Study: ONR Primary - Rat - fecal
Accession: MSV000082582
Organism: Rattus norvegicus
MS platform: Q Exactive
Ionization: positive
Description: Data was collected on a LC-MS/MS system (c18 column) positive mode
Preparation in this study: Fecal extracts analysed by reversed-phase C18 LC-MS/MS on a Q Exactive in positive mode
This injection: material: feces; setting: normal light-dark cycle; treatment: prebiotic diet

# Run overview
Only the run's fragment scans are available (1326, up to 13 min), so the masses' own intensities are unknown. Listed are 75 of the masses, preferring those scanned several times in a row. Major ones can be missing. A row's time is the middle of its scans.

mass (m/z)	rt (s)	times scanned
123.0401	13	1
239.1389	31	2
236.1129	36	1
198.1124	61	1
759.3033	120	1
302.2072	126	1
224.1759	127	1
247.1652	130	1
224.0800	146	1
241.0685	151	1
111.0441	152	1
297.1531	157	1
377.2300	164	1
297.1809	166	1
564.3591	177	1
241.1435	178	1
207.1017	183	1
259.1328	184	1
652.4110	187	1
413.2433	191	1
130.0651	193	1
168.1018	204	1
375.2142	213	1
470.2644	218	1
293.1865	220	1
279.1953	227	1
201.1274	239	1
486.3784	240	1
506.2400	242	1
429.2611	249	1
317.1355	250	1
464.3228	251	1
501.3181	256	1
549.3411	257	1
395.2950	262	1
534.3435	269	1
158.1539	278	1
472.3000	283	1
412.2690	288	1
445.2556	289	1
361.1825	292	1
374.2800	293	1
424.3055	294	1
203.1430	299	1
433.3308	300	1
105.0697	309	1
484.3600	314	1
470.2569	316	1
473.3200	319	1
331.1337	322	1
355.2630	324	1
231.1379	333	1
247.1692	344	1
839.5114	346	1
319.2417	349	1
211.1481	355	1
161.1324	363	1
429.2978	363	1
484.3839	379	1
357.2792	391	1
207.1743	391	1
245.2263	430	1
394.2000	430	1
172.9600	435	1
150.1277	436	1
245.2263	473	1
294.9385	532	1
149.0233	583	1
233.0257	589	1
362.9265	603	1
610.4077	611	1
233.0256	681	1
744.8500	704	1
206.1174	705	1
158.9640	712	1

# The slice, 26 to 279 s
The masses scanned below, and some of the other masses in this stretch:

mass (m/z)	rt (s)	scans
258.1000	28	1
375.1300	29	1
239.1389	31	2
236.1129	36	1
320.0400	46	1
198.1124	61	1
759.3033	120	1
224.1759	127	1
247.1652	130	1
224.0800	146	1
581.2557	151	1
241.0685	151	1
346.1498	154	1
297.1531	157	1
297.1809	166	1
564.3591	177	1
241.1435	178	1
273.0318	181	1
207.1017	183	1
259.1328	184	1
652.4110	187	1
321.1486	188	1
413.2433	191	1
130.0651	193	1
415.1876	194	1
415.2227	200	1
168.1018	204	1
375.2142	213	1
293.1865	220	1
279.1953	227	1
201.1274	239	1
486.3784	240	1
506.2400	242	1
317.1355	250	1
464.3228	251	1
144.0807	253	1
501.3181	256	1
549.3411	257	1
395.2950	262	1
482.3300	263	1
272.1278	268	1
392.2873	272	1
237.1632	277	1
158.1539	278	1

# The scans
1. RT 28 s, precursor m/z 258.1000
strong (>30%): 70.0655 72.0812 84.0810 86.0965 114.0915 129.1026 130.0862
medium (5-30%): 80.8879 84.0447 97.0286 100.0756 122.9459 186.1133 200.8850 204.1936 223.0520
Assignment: Low-mass fragments fit 130.0862 C6H12NO2+, 129.1026 C6H13N2O+, 114.0915 C6H12NO+, 100.0756 C5H10NO+, 97.0286 C5H5O2+, 86.0965 C5H12N+, 84.0810 C5H10N+, 84.0447 C4H6NO+, 72.0812 C4H10N+, 70.0655 C4H8N+. Possible markers: 86.0965 (leucine or isoleucine immonium), 84.0810 (lysine or pipecolate immonium), 84.0447 (glutamate or glutamine fragment). Candidate ion formulas, none certain: C8H20NO6S+, score 0.41; C11H17ClN3O2+, score 0.35; C10H17N3O3P+, score 0.14.

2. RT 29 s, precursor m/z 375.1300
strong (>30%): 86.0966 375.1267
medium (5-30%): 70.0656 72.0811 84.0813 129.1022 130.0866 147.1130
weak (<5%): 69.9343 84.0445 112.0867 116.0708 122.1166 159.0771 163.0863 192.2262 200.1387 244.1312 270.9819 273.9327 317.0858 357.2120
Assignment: Low-mass fragments fit 159.0771 C6H11N2O3+, 147.1130 C6H15N2O2+, 130.0866 C6H12NO2+, 129.1022 C6H13N2O+, 116.0708 C5H10NO2+, 112.0867 C5H10N3+, 86.0966 C5H12N+, 84.0813 C5H10N+, 84.0445 C4H6NO+, 72.0811 C4H10N+, 70.0656 C4H8N+. Possible markers: 86.0966 (leucine or isoleucine immonium), 84.0813 (lysine or pipecolate immonium), 70.0656 (proline immonium). Candidate ion formulas, none certain: C17H19N4O6+, score 0.41.

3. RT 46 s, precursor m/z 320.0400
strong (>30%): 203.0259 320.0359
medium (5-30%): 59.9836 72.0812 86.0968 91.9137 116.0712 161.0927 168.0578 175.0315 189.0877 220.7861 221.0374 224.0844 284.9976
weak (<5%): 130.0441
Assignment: Low-mass fragments fit 116.0712 C5H10NO2+, 86.0968 C5H12N+, 72.0812 C4H10N+.

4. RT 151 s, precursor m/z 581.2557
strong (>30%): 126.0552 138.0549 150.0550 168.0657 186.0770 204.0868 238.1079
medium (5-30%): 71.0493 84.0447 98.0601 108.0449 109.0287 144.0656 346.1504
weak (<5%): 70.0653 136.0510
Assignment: Low-mass fragments fit 168.0657 C8H10NO3+, 144.0656 C6H10NO3+, 138.0549 C7H8NO2+, 126.0552 C6H8NO2+, 109.0287 C6H5O2+, 108.0449 C6H6NO+, 98.0601 C5H8NO+, 84.0447 C4H6NO+, 71.0493 C4H7O+. Possible markers: 84.0447 (glutamate or glutamine fragment).

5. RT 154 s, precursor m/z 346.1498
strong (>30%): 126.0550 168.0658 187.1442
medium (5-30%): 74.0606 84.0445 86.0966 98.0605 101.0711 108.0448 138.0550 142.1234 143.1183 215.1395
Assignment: Low-mass fragments fit 168.0658 C8H10NO3+, 143.1183 C7H15N2O+, 142.1234 C8H16NO+, 138.0550 C7H8NO2+, 126.0550 C6H8NO2+, 108.0448 C6H6NO+, 101.0711 C4H9N2O+, 98.0605 C5H8NO+, 86.0966 C5H12N+, 84.0445 C4H6NO+, 74.0606 C3H8NO+. Possible markers: 86.0966 (leucine or isoleucine immonium), 84.0445 (glutamate or glutamine fragment).

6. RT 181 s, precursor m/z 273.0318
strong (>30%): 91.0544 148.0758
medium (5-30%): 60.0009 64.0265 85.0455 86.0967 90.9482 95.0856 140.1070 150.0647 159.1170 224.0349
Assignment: Likely iron adduct ion: FeC12H13N2O2+. This scan alone may not settle the call.

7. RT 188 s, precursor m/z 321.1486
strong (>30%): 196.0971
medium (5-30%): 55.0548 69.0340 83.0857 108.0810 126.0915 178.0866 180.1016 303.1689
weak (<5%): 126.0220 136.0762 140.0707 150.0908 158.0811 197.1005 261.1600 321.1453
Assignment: Low-mass fragments fit 126.0915 C7H12NO+, 108.0810 C7H10N+, 83.0857 C6H11+, 69.0340 C4H5O+, 55.0548 C4H7+.

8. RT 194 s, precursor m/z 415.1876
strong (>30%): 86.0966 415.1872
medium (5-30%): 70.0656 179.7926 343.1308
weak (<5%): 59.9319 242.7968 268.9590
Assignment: Low-mass fragments fit 86.0966 C5H12N+, 70.0656 C4H8N+. Possible markers: 86.0966 (leucine or isoleucine immonium), 70.0656 (proline immonium).

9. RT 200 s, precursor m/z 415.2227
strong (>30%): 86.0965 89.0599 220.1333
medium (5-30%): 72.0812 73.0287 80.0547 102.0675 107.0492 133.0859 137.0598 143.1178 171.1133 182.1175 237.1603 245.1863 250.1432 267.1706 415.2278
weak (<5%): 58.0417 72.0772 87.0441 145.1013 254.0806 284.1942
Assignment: Ion C23H31N2O5+, likely [M+H]+ of C23H30N2O5; structure open. Class: Phenols. This scan alone may not settle the call.
Assigned peaks: m/z 415.2278 C23H31N2O5+ (precursor) | m/z 267.1706 C14H23N2O3+ | m/z 254.0806 C15H12NO3+ | m/z 250.1432 C14H20NO3+ | m/z 245.1863 C12H25N2O3+ | m/z 237.1603 C13H21N2O2+ | m/z 220.1333 C13H18NO2+ | m/z 182.1175 C10H16NO2+ | m/z 171.1133 C8H15N2O2+ | m/z 145.1013 C11H13+ | m/z 143.1178 C7H15N2O+ | m/z 137.0598 C8H9O2+ | m/z 107.0492 C7H7O+ | m/z 87.0441 C4H7O2+ | m/z 86.0965 C5H12N+ | m/z 73.0287 C3H5O2+ | m/z 72.0812 C4H10N+
Chance of each structure for C23H30N2O5 [M+H]+: COc1cc(CCC(=O)NCCCCNC(=O)CCc2ccc(O)cc2)ccc1O (in silico), p=0.16 | other, p=0.84

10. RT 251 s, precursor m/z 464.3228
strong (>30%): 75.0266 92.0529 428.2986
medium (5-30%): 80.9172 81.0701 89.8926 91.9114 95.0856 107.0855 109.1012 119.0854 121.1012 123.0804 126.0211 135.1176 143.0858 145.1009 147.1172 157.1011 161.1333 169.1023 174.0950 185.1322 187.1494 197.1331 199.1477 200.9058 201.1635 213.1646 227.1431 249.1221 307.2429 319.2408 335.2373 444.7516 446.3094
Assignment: Low-mass fragments fit 157.1011 C12H13+, 147.1172 C11H15+, 145.1009 C11H13+, 143.0858 C11H11+, 123.0804 C8H11O+, 121.1012 C9H13+, 119.0854 C9H11+, 109.1012 C8H13+, 107.0855 C8H11+, 95.0856 C7H11+, 81.0701 C6H9+.

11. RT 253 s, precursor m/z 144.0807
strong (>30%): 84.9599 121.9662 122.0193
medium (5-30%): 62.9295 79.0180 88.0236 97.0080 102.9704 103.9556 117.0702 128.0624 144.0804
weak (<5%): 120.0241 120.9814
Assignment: Tentative composition C10H10N+. This spectrum alone may not be enough to confirm it. Much of the strong signal is not assigned to this ion.

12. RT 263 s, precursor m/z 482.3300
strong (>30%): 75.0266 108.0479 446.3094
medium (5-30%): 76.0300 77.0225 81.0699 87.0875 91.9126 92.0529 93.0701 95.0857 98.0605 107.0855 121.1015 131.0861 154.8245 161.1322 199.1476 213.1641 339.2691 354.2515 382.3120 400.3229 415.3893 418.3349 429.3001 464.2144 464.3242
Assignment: Ion C27H48NO4S+, likely [M+H]+ of C27H47NO4S; structure open. Class: Steroids and steroid derivatives.
Assigned peaks: m/z 446.3094 C27H44NO2S+ loss of 2 H2O | m/z 400.3229 C26H42NO2+ | m/z 382.3120 C26H40NO+ | m/z 339.2691 C24H35O+ | m/z 213.1641 C16H21+ | m/z 199.1476 C15H19+ | m/z 161.1322 C12H17+ | m/z 131.0861 C10H11+ | m/z 121.1015 C9H13+ | m/z 108.0479 C3H10NOS+ | m/z 107.0855 C8H11+ | m/z 98.0605 C5H8NO+ | m/z 95.0857 C7H11+ | m/z 93.0701 C7H9+ | m/z 92.0529 C3H10NS+ | m/z 81.0699 C6H9+ | m/z 77.0225 C2H5O3+ | m/z 75.0266 C3H7S+
Chance of each structure for C27H47NO4S [M+H]+: CC(CCC(=O)NCCS(C)=O)C1CCC2C3C(O)CC4CC(O)CCC4(C)C3CCC12C, p=0.10 | CC(CCC(=O)NCCS(C)=O)C1CCC2C3CCC4CC(O)CCC4(C)C3CC(O)C12C, p=0.08 | CSCCNC(=O)CCC(C)C1CCC2C3C(O)CC4CC(O)CCC4(C)C3CC(O)C12C, p=0.05 | CSCCNC(=O)CCC(C)C1CCC2C3C(O)C(O)C4CC(O)CCC4(C)C3CCC12C, p=0.03 | CC(CCC(=O)NCCS(C)=O)C1CCC2C3CC(O)C4CC(O)CCC4(C)C3CCC12C (in silico), p=0.03 | other, p=0.71

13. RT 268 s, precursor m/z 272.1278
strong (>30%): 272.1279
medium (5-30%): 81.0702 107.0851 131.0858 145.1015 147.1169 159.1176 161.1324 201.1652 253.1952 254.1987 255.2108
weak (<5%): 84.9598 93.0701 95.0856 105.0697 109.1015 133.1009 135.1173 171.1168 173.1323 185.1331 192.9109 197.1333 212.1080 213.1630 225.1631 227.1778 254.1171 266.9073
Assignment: Ion C16H18NO3+, likely [M+H]+ of C16H17NO3; structure open.
Assigned peaks: m/z 272.1279 C16H18NO3+ (precursor) | m/z 254.1171 C16H16NO2+ loss of H2O | m/z 212.1080 C14H14NO+ loss of C2H4O2 | m/z 197.1333 C15H17+ loss of CHNO3 | m/z 185.1331 C14H17+ loss of C2HNO3 | m/z 173.1323 C13H17+ loss of C3HNO3 | m/z 171.1168 C13H15+ | m/z 159.1176 C12H15+ | m/z 147.1169 C11H15+ | m/z 145.1015 C11H13+ | m/z 135.1173 C10H15+ | m/z 133.1009 C10H13+ | m/z 131.0858 C10H11+ | m/z 109.1015 C8H13+ | m/z 107.0851 C8H11+ | m/z 105.0697 C8H9+ | m/z 95.0856 C7H11+ | m/z 93.0701 C7H9+ | m/z 81.0702 C6H9+

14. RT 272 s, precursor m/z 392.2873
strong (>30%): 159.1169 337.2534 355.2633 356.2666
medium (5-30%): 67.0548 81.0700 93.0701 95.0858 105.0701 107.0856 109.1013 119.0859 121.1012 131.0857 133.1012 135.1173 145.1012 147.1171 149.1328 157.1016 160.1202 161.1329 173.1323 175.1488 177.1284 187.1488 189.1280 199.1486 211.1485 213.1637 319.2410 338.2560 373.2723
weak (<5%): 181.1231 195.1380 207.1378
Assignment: Ion C24H39O4+, likely [M+H]+ of C24H38O4; structure open. Class: Steroids and steroid derivatives. What was isolated is the M+1 isotope of that ion.

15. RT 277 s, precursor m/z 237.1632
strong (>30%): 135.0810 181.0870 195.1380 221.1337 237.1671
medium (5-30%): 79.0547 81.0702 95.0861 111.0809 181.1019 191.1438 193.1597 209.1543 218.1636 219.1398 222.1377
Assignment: Composition C18H21+; not identified further. This scan alone may not settle the call.

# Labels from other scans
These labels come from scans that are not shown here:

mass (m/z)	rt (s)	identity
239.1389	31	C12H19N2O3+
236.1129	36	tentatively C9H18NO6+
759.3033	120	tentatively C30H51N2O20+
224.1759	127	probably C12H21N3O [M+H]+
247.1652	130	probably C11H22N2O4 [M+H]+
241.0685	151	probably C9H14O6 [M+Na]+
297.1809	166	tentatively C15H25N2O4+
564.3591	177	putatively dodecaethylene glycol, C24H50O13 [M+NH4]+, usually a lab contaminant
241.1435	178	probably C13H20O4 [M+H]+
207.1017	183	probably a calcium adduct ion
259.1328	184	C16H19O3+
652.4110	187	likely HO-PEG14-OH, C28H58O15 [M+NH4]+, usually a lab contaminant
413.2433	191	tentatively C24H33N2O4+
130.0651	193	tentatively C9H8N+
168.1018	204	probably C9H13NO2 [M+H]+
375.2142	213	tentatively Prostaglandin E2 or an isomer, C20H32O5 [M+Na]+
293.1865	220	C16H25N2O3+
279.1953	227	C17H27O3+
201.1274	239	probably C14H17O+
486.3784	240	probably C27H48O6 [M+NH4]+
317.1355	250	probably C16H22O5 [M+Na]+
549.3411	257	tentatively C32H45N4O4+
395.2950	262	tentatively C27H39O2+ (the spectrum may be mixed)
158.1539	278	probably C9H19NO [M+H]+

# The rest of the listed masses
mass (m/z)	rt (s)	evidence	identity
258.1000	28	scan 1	unlabelled
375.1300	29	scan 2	unlabelled
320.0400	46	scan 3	unlabelled
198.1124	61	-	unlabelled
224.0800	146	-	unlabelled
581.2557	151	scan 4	unlabelled
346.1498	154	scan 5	unlabelled
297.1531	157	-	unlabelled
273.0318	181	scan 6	probably an iron adduct ion
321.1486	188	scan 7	unlabelled
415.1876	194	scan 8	unlabelled
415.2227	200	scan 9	probably C23H30N2O5 [M+H]+
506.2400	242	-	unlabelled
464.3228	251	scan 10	unlabelled
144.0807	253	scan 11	tentatively C10H10N+ (the spectrum may be mixed)
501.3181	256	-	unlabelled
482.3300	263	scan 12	probably C27H47NO4S [M+H]+
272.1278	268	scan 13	probably C16H17NO3 [M+H]+
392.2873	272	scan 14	perhaps an isotope peak of C24H39O4+
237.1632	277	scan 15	probably C18H21+